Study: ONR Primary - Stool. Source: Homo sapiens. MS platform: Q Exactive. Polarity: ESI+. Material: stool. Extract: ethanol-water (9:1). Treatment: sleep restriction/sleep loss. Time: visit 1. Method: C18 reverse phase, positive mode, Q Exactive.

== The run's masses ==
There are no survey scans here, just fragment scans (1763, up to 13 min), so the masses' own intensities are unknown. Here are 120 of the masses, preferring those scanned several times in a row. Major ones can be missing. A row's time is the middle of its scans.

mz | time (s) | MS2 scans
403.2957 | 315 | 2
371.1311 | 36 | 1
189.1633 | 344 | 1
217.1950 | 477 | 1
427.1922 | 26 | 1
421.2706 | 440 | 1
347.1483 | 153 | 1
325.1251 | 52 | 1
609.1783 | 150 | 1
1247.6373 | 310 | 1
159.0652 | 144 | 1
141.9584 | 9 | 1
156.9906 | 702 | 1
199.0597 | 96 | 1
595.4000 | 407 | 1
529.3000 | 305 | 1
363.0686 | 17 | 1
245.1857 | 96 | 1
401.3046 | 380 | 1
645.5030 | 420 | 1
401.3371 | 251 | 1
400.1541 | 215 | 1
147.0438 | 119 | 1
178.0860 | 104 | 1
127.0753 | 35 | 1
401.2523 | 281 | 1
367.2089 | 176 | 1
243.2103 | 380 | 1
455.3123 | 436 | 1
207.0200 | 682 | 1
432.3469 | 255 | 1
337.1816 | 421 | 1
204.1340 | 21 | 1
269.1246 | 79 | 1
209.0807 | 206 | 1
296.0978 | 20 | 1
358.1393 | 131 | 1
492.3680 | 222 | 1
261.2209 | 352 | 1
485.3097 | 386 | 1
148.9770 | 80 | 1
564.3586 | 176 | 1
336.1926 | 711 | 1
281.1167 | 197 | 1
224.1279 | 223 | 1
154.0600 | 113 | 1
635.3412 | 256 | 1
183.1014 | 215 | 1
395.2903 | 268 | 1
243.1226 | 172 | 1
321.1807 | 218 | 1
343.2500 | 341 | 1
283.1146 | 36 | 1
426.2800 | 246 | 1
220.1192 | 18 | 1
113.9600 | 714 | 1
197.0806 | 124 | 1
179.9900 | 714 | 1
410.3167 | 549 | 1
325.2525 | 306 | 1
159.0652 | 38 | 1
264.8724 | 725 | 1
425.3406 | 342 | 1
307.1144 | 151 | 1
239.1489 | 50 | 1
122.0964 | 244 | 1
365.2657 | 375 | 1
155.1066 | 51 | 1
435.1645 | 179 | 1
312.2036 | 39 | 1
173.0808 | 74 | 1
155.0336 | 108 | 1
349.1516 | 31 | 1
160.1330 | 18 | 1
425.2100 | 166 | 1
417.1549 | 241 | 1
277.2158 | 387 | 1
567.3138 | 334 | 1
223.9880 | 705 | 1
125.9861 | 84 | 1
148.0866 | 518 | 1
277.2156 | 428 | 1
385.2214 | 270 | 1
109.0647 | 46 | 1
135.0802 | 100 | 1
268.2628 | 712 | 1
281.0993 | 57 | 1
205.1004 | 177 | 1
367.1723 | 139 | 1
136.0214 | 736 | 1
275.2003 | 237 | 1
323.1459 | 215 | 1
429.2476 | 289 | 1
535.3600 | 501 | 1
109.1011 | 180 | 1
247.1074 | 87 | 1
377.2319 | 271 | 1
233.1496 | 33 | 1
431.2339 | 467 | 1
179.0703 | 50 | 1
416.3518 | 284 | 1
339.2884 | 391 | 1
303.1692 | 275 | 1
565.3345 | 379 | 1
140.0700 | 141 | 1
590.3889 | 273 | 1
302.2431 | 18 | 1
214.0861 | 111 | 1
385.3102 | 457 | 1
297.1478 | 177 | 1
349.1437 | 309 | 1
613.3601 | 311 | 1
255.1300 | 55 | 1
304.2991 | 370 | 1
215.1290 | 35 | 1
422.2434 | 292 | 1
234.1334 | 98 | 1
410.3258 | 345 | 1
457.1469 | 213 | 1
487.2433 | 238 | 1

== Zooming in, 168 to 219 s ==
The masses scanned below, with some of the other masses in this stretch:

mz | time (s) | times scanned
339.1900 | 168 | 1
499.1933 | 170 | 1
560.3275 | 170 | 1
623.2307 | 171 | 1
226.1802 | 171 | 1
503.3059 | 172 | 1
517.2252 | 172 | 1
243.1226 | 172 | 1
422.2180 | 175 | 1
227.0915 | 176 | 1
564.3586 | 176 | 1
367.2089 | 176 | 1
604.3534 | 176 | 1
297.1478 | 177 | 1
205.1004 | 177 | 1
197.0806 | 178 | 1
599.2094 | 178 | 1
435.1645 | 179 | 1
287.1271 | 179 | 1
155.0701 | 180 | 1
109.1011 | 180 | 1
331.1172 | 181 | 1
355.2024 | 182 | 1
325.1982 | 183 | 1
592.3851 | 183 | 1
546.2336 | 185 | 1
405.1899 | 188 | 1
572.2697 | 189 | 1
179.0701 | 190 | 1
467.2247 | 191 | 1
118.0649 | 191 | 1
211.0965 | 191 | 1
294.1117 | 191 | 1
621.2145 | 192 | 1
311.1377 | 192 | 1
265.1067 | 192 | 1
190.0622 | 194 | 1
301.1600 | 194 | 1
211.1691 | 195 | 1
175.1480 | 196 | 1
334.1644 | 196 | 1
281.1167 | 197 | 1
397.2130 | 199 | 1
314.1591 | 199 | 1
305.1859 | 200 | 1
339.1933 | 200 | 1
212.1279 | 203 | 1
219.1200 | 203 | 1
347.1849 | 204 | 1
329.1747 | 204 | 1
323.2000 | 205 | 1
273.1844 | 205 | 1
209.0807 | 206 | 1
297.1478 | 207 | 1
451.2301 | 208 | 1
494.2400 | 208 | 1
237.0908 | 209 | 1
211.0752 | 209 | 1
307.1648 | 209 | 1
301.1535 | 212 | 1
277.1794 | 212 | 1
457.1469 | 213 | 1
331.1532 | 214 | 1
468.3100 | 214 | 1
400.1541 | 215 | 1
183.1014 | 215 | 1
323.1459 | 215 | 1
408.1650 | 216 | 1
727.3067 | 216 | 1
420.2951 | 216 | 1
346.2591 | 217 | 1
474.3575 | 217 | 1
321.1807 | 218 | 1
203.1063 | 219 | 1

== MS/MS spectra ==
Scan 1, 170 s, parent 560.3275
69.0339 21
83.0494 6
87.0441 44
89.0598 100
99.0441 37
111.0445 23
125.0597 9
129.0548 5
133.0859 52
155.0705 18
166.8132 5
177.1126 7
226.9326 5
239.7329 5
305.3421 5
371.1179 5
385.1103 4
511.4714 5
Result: C24H50NO13+; most likely C24H46O13 as [M+NH4]+. No structure assigned. Confidence 0.95.
Fragment ions:
177.1126 C8H17O4+
155.0705 C8H11O3+
133.0859 C6H13O3+
129.0548 C6H9O3+
125.0597 C7H9O2+
111.0445 C6H7O2+
99.0441 C5H7O2+
89.0598 C4H9O2+
87.0441 C4H7O2+
83.0494 C5H7O+
69.0339 C4H5O+

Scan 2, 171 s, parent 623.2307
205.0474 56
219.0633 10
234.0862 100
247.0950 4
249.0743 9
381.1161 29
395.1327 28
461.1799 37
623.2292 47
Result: C28H40NaO14+; most likely C28H40O14 as [M+Na]+. No structure assigned. Confidence 0.96.
Fragment ions:
623.2292 precursor
381.1161 C16H22NaO9+
249.0743 C11H14NaO5+
247.0950 C12H16NaO4+
234.0862 C11H15NaO4+•
219.0633 C10H12NaO4+
205.0474 C9H10NaO4+
Ranked candidates for C28H40O14 [M+Na]+:
COc1cc(CCCO)cc(OC)c1OC(CO)C(O)c1cc(OC)c(OC2OC(CO)C(O)C(O)C2O)c(OC)c1 (in silico) (0.16)
none of these (0.84)

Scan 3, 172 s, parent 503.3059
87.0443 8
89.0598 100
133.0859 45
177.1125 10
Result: C22H46O12, seen as [M+H]+. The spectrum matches undecaethylene glycol, OCCOCCOCCOCCOCCOCCOCCOCCOCCOCCOCCO (MSI level 2).
Fragment ions:
177.1125 C8H17O4+ (*CCOCCOCCOCCO)
133.0859 C6H13O3+ (*CCOCCOCCO)
89.0598 C4H9O2+ (*CCOCCO)
87.0443 C4H7O2+

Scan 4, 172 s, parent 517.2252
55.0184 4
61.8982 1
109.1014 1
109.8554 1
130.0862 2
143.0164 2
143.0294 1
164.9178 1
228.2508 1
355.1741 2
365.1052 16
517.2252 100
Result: Composition C22H38NaO12+; not identified further. Confidence 0.91.
Fragment ions:
517.2252 precursor
365.1052 C12H22NaO11+
109.1014 C8H13+
55.0184 C3H3O+

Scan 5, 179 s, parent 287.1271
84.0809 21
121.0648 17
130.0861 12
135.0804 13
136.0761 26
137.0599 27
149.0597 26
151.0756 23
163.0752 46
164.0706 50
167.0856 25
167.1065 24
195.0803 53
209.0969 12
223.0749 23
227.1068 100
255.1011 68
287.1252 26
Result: Neutral losses: CH4O to 255.1011, C2H4O2 to 227.1068. Fragments with one fitting formula: 151.0756 C9H11O2+, 137.0599 C8H9O2+, 136.0761 C8H10NO+, 135.0804 C9H11O+, 130.0861 C6H12NO2+, 121.0648 C8H9O+, 84.0809 C5H10N+. Often a marker: 136.0761 (tyrosine immonium), 84.0809 (lysine or pipecolate immonium); isomers are possible.

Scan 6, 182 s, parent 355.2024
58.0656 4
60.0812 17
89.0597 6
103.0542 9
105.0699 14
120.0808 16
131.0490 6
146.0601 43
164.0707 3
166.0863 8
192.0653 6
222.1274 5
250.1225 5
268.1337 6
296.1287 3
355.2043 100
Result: Ranked ion formulas (unconfirmed): C21H27N2O3+, score 0.53. If right, neutral C21H26N2O3, [M+H]+. Assuming C21H27N2O3+: fragment formulas: 296.1287 C18H18NO3+, 268.1337 C17H18NO2+, 250.1225 C17H16NO+, 222.1274 C16H16N+, 192.0653 C10H10NO3+, 166.0863 C9H12NO2+, 164.0707 C9H10NO2+, 146.0601 C9H8NO+, 131.0490 C9H7O+, 120.0808 C8H10N+, 105.0699 C8H9+, 103.0542 C8H7+, 60.0812 C3H10N+, 58.0656 C3H8N+.

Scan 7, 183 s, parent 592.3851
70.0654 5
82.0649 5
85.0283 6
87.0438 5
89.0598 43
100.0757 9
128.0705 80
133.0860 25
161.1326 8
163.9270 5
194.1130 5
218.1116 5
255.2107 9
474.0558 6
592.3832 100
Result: Fragments with one fitting formula: 161.1326 C12H17+, 133.0860 C6H13O3+, 128.0705 C6H10NO2+, 100.0757 C5H10NO+, 89.0598 C4H9O2+, 87.0438 C4H7O2+, 85.0283 C4H5O2+, 82.0649 C5H8N+, 70.0654 C4H8N+. Often a marker: 133.0860 (polyethylene glycol unit), 89.0598 (polyethylene glycol unit); isomers are possible.

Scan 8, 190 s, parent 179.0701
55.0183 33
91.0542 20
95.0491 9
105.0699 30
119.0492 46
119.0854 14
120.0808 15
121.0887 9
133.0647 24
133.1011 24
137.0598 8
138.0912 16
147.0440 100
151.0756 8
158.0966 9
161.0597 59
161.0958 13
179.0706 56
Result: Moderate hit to Coniferyl aldehyde, COc1cc(C=CC=O)ccc1O; C10H10O3 as [M+H]+. The formula is firmer than the structure.
Fragment ions:
179.0706 precursor
161.0597 C10H9O2+ loss of H2O
151.0756 C9H11O2+ loss of CO
147.0440 C9H7O2+ loss of CH4O
137.0598 C8H9O2+ loss of C2H2O
133.0647 C9H9O+ loss of CH2O2
119.0492 C8H7O+ loss of C2H4O2
105.0699 C8H9+ loss of C2H2O3
95.0491 C6H7O+ loss of C4H4O2
91.0542 C7H7+ loss of C3H4O3
55.0183 C3H3O+

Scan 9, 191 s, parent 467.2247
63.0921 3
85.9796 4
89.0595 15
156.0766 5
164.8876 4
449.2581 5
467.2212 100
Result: Fragments with one fitting formula: 156.0766 C6H10N3O2+, 89.0595 C4H9O2+. Often a marker: 89.0595 (polyethylene glycol unit); isomers are possible.

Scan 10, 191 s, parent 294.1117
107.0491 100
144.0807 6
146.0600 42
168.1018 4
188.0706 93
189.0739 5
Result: Tentative composition C18H16NO3+. Confidence 0.57.
Fragment ions:
188.0706 C11H10NO2+
146.0600 C9H8NO+
144.0807 C10H10N+
107.0491 C7H7O+

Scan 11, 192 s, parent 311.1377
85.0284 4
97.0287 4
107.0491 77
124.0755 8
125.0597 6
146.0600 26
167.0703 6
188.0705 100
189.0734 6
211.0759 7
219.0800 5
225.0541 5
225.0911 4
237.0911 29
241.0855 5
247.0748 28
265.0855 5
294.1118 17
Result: Tentatively O=C(O)C(Cc1c[nH]c2ccccc12)NCc1ccc(O)cc1 or a related isomer (C18H18N2O3, [M+H]+). Confidence 0.50.
Fragment ions:
294.1118 C18H16NO3+ loss of NH3
265.0855 C17H13O3+ loss of CH6N2
247.0748 C17H11O2+
241.0855 C15H13O3+ loss of C3H6N2
237.0911 C16H13O2+ loss of C2H6N2O
225.0911 C15H13O2+ loss of C3H6N2O
225.0541 C14H9O3+ loss of C4H10N2
219.0800 C16H11O+ loss of C2H8N2O2
211.0759 C14H11O2+
188.0705 C11H10NO2+
167.0703 C9H11O3+
146.0600 C9H8NO+
125.0597 C7H9O2+
124.0755 C7H10NO+
107.0491 C7H7O+
97.0287 C5H5O2+
85.0284 C4H5O2+
Ranked candidates for C18H18N2O3 [M+H]+:
O=C(O)C(Cc1c[nH]c2ccccc12)NCc1ccc(O)cc1 (0.06)
O=C(O)C(Cc1c[nH]c2ccccc12)NCc1ccccc1O (0.04)
none of these (0.90)

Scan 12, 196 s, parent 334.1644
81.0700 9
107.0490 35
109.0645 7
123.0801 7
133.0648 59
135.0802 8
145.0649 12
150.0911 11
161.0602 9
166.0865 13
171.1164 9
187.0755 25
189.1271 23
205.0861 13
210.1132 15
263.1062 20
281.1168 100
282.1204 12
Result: C18H24NO5+; most likely C18H20O5 as [M+NH4]+. No structure assigned. Confidence 0.92.
Fragment ions:
281.1168 C18H17O3+ loss of 2 H2O + NH3
263.1062 C18H15O2+
210.1132 C11H16NO3+
205.0861 C12H13O3+
189.1271 C13H17O+
187.0755 C12H11O2+
171.1164 C13H15+
166.0865 C9H12NO2+
161.0602 C10H9O2+
150.0911 C9H12NO+
145.0649 C10H9O+
135.0802 C9H11O+
133.0648 C9H9O+
123.0801 C8H11O+
109.0645 C7H9O+
107.0490 C7H7O+
81.0700 C6H9+

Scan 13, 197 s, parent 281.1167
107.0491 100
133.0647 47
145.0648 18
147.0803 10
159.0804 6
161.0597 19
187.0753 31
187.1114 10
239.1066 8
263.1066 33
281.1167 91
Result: Appears at about the same time as scan 12, and the two masses fit one molecule, C18H20O5, as [M+NH4]+ there and [M+H-2H2O]+ here. So this ion is probably C18H17O3+.
Fragment ions:
281.1167 precursor
263.1066 C18H15O2+ loss of H2O
159.0804 C11H11O+
147.0803 C10H11O+
145.0648 C10H9O+
133.0647 C9H9O+
107.0491 C7H7O+

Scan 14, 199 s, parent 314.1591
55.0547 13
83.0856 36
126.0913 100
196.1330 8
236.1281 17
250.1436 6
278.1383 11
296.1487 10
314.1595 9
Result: Composition C15H24NO6+; not identified further. Confidence 0.97. Likely class: Carboxylic acids and derivatives.
Fragment ions:
314.1595 precursor
296.1487 C15H22NO5+ loss of H2O
278.1383 C15H20NO4+ loss of 2 H2O
250.1436 C14H20NO3+ loss of CH2O2 + H2O
236.1281 C13H18NO3+ loss of C2H6O3
196.1330 C11H18NO2+
126.0913 C7H12NO+
83.0856 C6H11+
55.0547 C4H7+

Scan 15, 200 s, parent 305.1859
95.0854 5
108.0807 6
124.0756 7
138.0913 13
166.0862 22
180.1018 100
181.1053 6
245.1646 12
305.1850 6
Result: Composition C17H25N2O3+; not identified further. Confidence 0.98.
Fragment ions:
305.1850 precursor
245.1646 C15H21N2O+ loss of C2H4O2
180.1018 C10H14NO2+
166.0862 C9H12NO2+
138.0913 C8H12NO+
124.0756 C7H10NO+
108.0807 C7H10N+
95.0854 C7H11+

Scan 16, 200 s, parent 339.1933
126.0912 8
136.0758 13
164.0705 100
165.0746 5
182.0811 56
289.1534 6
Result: Fragments with one fitting formula: 136.0758 C8H10NO+, 126.0912 C7H12NO+.

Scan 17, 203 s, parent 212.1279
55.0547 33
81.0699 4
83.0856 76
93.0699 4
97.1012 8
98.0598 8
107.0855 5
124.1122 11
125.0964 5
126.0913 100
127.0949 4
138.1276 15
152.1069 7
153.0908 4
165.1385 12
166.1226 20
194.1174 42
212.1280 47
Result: Composition C11H18NO3+; not identified further. Confidence 1.00.
Fragment ions:
212.1280 precursor
194.1174 C11H16NO2+ loss of H2O
166.1226 C10H16NO+ loss of CH2O2
153.0908 C9H13O2+ loss of C2H5NO
152.1069 C9H14NO+ loss of C2H4O2
138.1276 C9H16N+ loss of C2H2O3
126.0913 C7H12NO+ loss of C4H6O2
125.0964 C8H13O+ loss of C3H5NO2
124.1122 C8H14N+ loss of C3H4O3
107.0855 C8H11+
98.0598 C5H8NO+
97.1012 C7H13+
93.0699 C7H9+
83.0856 C6H11+
81.0699 C6H9+
55.0547 C4H7+

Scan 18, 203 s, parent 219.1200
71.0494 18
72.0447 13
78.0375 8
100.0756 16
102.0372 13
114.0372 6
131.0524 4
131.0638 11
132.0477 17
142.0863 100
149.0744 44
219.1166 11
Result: Fragments with one fitting formula: 142.0863 C7H12NO2+, 100.0756 C5H10NO+, 72.0447 C3H6NO+.

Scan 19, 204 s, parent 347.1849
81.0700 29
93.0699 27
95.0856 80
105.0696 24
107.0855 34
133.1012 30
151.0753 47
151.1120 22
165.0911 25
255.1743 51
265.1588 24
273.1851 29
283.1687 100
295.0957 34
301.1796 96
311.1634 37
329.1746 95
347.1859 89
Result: Composition C20H27O5+; not identified further. Confidence 1.00.
Fragment ions:
347.1859 precursor
329.1746 C20H25O4+ loss of H2O
311.1634 C20H23O3+ loss of 2 H2O
301.1796 C19H25O3+ loss of CH2O2
283.1687 C19H23O2+ loss of CH2O2 + H2O
273.1851 C18H25O2+ loss of C2H2O3
265.1588 C19H21O+
255.1743 C18H23O+ loss of C2H4O4
165.0911 C10H13O2+
151.1120 C10H15O+
151.0753 C9H11O2+
133.1012 C10H13+
107.0855 C8H11+
105.0696 C8H9+
95.0856 C7H11+
93.0699 C7H9+
81.0700 C6H9+

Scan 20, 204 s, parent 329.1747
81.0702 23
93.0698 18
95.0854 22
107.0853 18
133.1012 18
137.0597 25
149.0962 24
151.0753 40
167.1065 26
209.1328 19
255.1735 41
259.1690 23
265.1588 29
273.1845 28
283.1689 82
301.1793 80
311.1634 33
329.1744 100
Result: Composition C20H25O4+; not identified further. Confidence 0.99.
Fragment ions:
329.1744 precursor
311.1634 C20H23O3+ loss of H2O
301.1793 C19H25O3+ loss of CO
283.1689 C19H23O2+ loss of CH2O2
273.1845 C18H25O2+ loss of C2O2
265.1588 C19H21O+ loss of CH2O2 + H2O
259.1690 C17H23O2+ loss of C3H2O2
255.1735 C18H23O+ loss of C2H2O3
209.1328 C16H17+
167.1065 C10H15O2+
151.0753 C9H11O2+
149.0962 C10H13O+
137.0597 C8H9O2+
133.1012 C10H13+
107.0853 C8H11+
95.0854 C7H11+
93.0698 C7H9+
81.0702 C6H9+

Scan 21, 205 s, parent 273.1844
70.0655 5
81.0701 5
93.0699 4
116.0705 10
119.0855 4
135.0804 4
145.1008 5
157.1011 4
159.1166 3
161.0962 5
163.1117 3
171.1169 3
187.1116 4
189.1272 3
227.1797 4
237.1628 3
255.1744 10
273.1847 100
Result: Neutral losses: H2O to 255.1744, 2 H2O to 237.1628, CH2O2 to 227.1797. Fragments with one fitting formula: 171.1169 C13H15+, 163.1117 C11H15O+, 159.1166 C12H15+, 157.1011 C12H13+, 145.1008 C11H13+, 135.0804 C9H11O+, 119.0855 C9H11+, 93.0699 C7H9+, 81.0701 C6H9+, 70.0655 C4H8N+. Often a marker: 70.0655 (proline immonium); isomers are possible.

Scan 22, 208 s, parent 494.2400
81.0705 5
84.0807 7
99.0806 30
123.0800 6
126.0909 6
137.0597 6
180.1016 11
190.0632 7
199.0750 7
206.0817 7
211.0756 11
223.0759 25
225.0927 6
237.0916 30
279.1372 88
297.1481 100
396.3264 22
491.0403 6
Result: C25H36NO9+; most likely C25H32O9 as [M+NH4]+. No structure assigned. Confidence 0.95.
Fragment ions:
297.1481 C19H21O3+
237.0916 C16H13O2+
223.0759 C15H11O2+
211.0756 C14H11O2+
206.0817 C11H12NO3+
199.0750 C13H11O2+
180.1016 C10H14NO2+
137.0597 C8H9O2+
123.0800 C8H11O+
99.0806 C6H11O+
81.0705 C6H9+

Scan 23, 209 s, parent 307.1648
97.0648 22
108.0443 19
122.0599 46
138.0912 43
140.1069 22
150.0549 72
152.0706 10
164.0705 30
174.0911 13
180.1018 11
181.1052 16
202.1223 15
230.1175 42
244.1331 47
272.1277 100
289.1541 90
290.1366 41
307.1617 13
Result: Composition C16H23N2O4+; not identified further. Confidence 0.98.
Fragment ions:
307.1617 precursor
289.1541 C16H21N2O3+ loss of H2O
272.1277 C16H18NO3+ loss of H2O + NH3
244.1331 C15H18NO2+ loss of CH5NO2
230.1175 C14H16NO2+ loss of C2H7NO2
202.1223 C13H16NO+
180.1018 C10H14NO2+
174.0911 C11H12NO+
164.0705 C9H10NO2+
152.0706 C8H10NO2+
150.0549 C8H8NO2+
140.1069 C8H14NO+
138.0912 C8H12NO+
122.0599 C7H8NO+
108.0443 C6H6NO+
97.0648 C6H9O+

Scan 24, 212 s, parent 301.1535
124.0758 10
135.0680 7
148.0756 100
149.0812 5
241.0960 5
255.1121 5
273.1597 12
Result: Composition C17H21N2O3+; not identified further. Confidence 1.00.
Fragment ions:
273.1597 C16H21N2O2+ loss of CO
255.1121 C15H15N2O2+ loss of C2H6O
148.0756 C9H10NO+
124.0758 C7H10NO+

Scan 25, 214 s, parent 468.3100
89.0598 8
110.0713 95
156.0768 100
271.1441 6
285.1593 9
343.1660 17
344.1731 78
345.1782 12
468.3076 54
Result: Fragments with one fitting formula: 156.0768 C6H10N3O2+, 110.0713 C5H8N3+, 89.0598 C4H9O2+. Often a marker: 110.0713 (histidine immonium); isomers are possible.

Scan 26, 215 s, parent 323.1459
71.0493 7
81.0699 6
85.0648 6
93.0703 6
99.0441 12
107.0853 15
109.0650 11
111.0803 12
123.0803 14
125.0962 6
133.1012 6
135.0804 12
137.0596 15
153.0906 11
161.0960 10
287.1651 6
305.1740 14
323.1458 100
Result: Composition C15H24NaO6+; not identified further. Another ion of the same compound would help confirm this. Confidence 0.95.
Fragment ions:
323.1458 precursor
161.0960 C11H13O+
153.0906 C9H13O2+
137.0596 C8H9O2+
135.0804 C9H11O+
133.1012 C10H13+
125.0962 C8H13O+
123.0803 C8H11O+
111.0803 C7H11O+
109.0650 C7H9O+
107.0853 C8H11+
99.0441 C5H7O2+
93.0703 C7H9+
85.0648 C5H9O+
81.0699 C6H9+
71.0493 C4H7O+

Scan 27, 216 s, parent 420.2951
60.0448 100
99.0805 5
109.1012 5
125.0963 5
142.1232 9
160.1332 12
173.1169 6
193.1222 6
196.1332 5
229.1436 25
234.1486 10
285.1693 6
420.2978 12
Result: Best formula C21H41NO7 as [M+H]+; not identified further.
Fragment ions:
420.2978 precursor
229.1436 C12H21O4+
196.1332 C11H18NO2+
193.1222 C12H17O2+
173.1169 C9H17O3+
160.1332 C8H18NO2+
142.1232 C8H16NO+
125.0963 C8H13O+
109.1012 C8H13+
99.0805 C6H11O+
60.0448 C2H6NO+

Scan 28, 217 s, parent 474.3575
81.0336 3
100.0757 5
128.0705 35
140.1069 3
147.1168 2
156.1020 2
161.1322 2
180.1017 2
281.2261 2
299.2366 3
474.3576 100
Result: Composition C29H48NO4+; not identified further. Confidence 0.93.
Fragment ions:
474.3576 precursor
299.2366 C21H31O+
281.2261 C21H29+
180.1017 C10H14NO2+
161.1322 C12H17+
156.1020 C8H14NO2+
147.1168 C11H15+
140.1069 C8H14NO+
128.0705 C6H10NO2+
100.0757 C5H10NO+
81.0336 C5H5O+

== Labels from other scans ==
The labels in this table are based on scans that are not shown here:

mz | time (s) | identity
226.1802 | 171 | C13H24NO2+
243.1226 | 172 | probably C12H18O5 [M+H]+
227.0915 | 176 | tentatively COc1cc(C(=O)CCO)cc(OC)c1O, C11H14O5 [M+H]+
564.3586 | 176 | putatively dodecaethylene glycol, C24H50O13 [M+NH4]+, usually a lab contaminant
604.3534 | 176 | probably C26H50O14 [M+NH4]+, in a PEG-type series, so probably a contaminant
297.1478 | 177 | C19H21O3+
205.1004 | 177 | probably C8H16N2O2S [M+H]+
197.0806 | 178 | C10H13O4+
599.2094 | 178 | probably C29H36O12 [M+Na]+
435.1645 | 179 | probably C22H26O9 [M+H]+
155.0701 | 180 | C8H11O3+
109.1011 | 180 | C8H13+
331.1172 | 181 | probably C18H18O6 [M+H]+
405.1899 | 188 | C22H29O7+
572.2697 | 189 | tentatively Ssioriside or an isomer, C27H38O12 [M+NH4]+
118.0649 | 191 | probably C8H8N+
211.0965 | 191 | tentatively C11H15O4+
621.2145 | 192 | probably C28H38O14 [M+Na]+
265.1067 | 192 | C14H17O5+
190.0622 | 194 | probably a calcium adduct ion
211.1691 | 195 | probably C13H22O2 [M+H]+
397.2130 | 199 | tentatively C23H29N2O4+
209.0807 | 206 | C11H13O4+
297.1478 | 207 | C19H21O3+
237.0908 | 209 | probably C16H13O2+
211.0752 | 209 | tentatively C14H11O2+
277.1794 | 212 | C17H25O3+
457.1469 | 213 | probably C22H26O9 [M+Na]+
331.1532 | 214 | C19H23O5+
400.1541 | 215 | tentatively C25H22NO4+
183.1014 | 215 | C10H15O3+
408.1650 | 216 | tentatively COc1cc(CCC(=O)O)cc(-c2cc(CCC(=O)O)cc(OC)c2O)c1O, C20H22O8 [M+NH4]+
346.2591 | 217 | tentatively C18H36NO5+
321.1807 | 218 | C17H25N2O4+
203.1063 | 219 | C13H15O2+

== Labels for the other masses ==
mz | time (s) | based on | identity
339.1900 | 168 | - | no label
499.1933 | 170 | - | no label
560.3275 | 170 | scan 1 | probably C24H46O13 [M+NH4]+, in a PEG-type series, so probably a contaminant
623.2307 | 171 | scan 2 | probably C28H40O14 [M+Na]+
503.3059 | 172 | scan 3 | putatively undecaethylene glycol, C22H46O12 [M+H]+, usually a lab contaminant
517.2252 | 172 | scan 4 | C22H38NaO12+
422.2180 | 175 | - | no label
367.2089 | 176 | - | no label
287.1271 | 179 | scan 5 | no label
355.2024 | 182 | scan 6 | no label
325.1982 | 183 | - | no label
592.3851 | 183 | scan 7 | no label
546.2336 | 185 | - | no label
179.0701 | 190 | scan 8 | tentatively Coniferyl aldehyde or an isomer, C10H10O3 [M+H]+
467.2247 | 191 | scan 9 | no label
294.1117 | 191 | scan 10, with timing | probably [M+H-NH3]+ of the molecule that gives 311.1377 (tentatively O=C(O)C(Cc1c[nH]c2ccccc12)NCc1ccc(O)cc1 or an isomer)
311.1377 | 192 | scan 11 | tentatively O=C(O)C(Cc1c[nH]c2ccccc12)NCc1ccc(O)cc1 or an isomer, C18H18N2O3 [M+H]+
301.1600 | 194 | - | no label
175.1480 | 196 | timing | probably [M+H-2H2O]+ of the molecule that gives 211.1691 (C13H22O2)
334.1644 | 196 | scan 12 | probably C18H20O5 [M+NH4]+
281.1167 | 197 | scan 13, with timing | probably [M+H-2H2O]+ of the molecule that gives 334.1644 (C18H20O5)
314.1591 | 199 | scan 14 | C15H24NO6+
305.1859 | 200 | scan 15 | C17H25N2O3+
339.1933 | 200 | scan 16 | no label
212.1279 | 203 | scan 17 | C11H18NO3+
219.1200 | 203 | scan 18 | no label
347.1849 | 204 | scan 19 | C20H27O5+
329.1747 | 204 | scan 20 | C20H25O4+
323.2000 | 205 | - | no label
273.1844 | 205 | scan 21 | no label
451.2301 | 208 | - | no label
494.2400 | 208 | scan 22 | probably C25H32O9 [M+NH4]+
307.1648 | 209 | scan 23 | C16H23N2O4+
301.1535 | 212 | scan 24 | C17H21N2O3+
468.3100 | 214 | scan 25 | no label
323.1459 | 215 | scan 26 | probably C15H24NaO6+
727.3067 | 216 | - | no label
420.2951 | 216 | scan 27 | probably C21H41NO7 [M+H]+
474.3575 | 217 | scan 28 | C29H48NO4+

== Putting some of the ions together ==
- At 192 s, 2 masses probably come from one molecule, tentatively O=C(O)C(Cc1c[nH]c2ccccc12)NCc1ccc(O)cc1 or an isomer (C18H18N2O3): 311.1377 [M+H]+ and 294.1117 [M+H-NH3]+.
- At 195 s, 2 masses probably come from one molecule, C13H22O2: 211.1691 [M+H]+ and 175.1480 [M+H-2H2O]+.
- At 196 s, 2 masses probably come from one molecule, C18H20O5: 334.1644 [M+NH4]+ and 281.1167 [M+H-2H2O]+.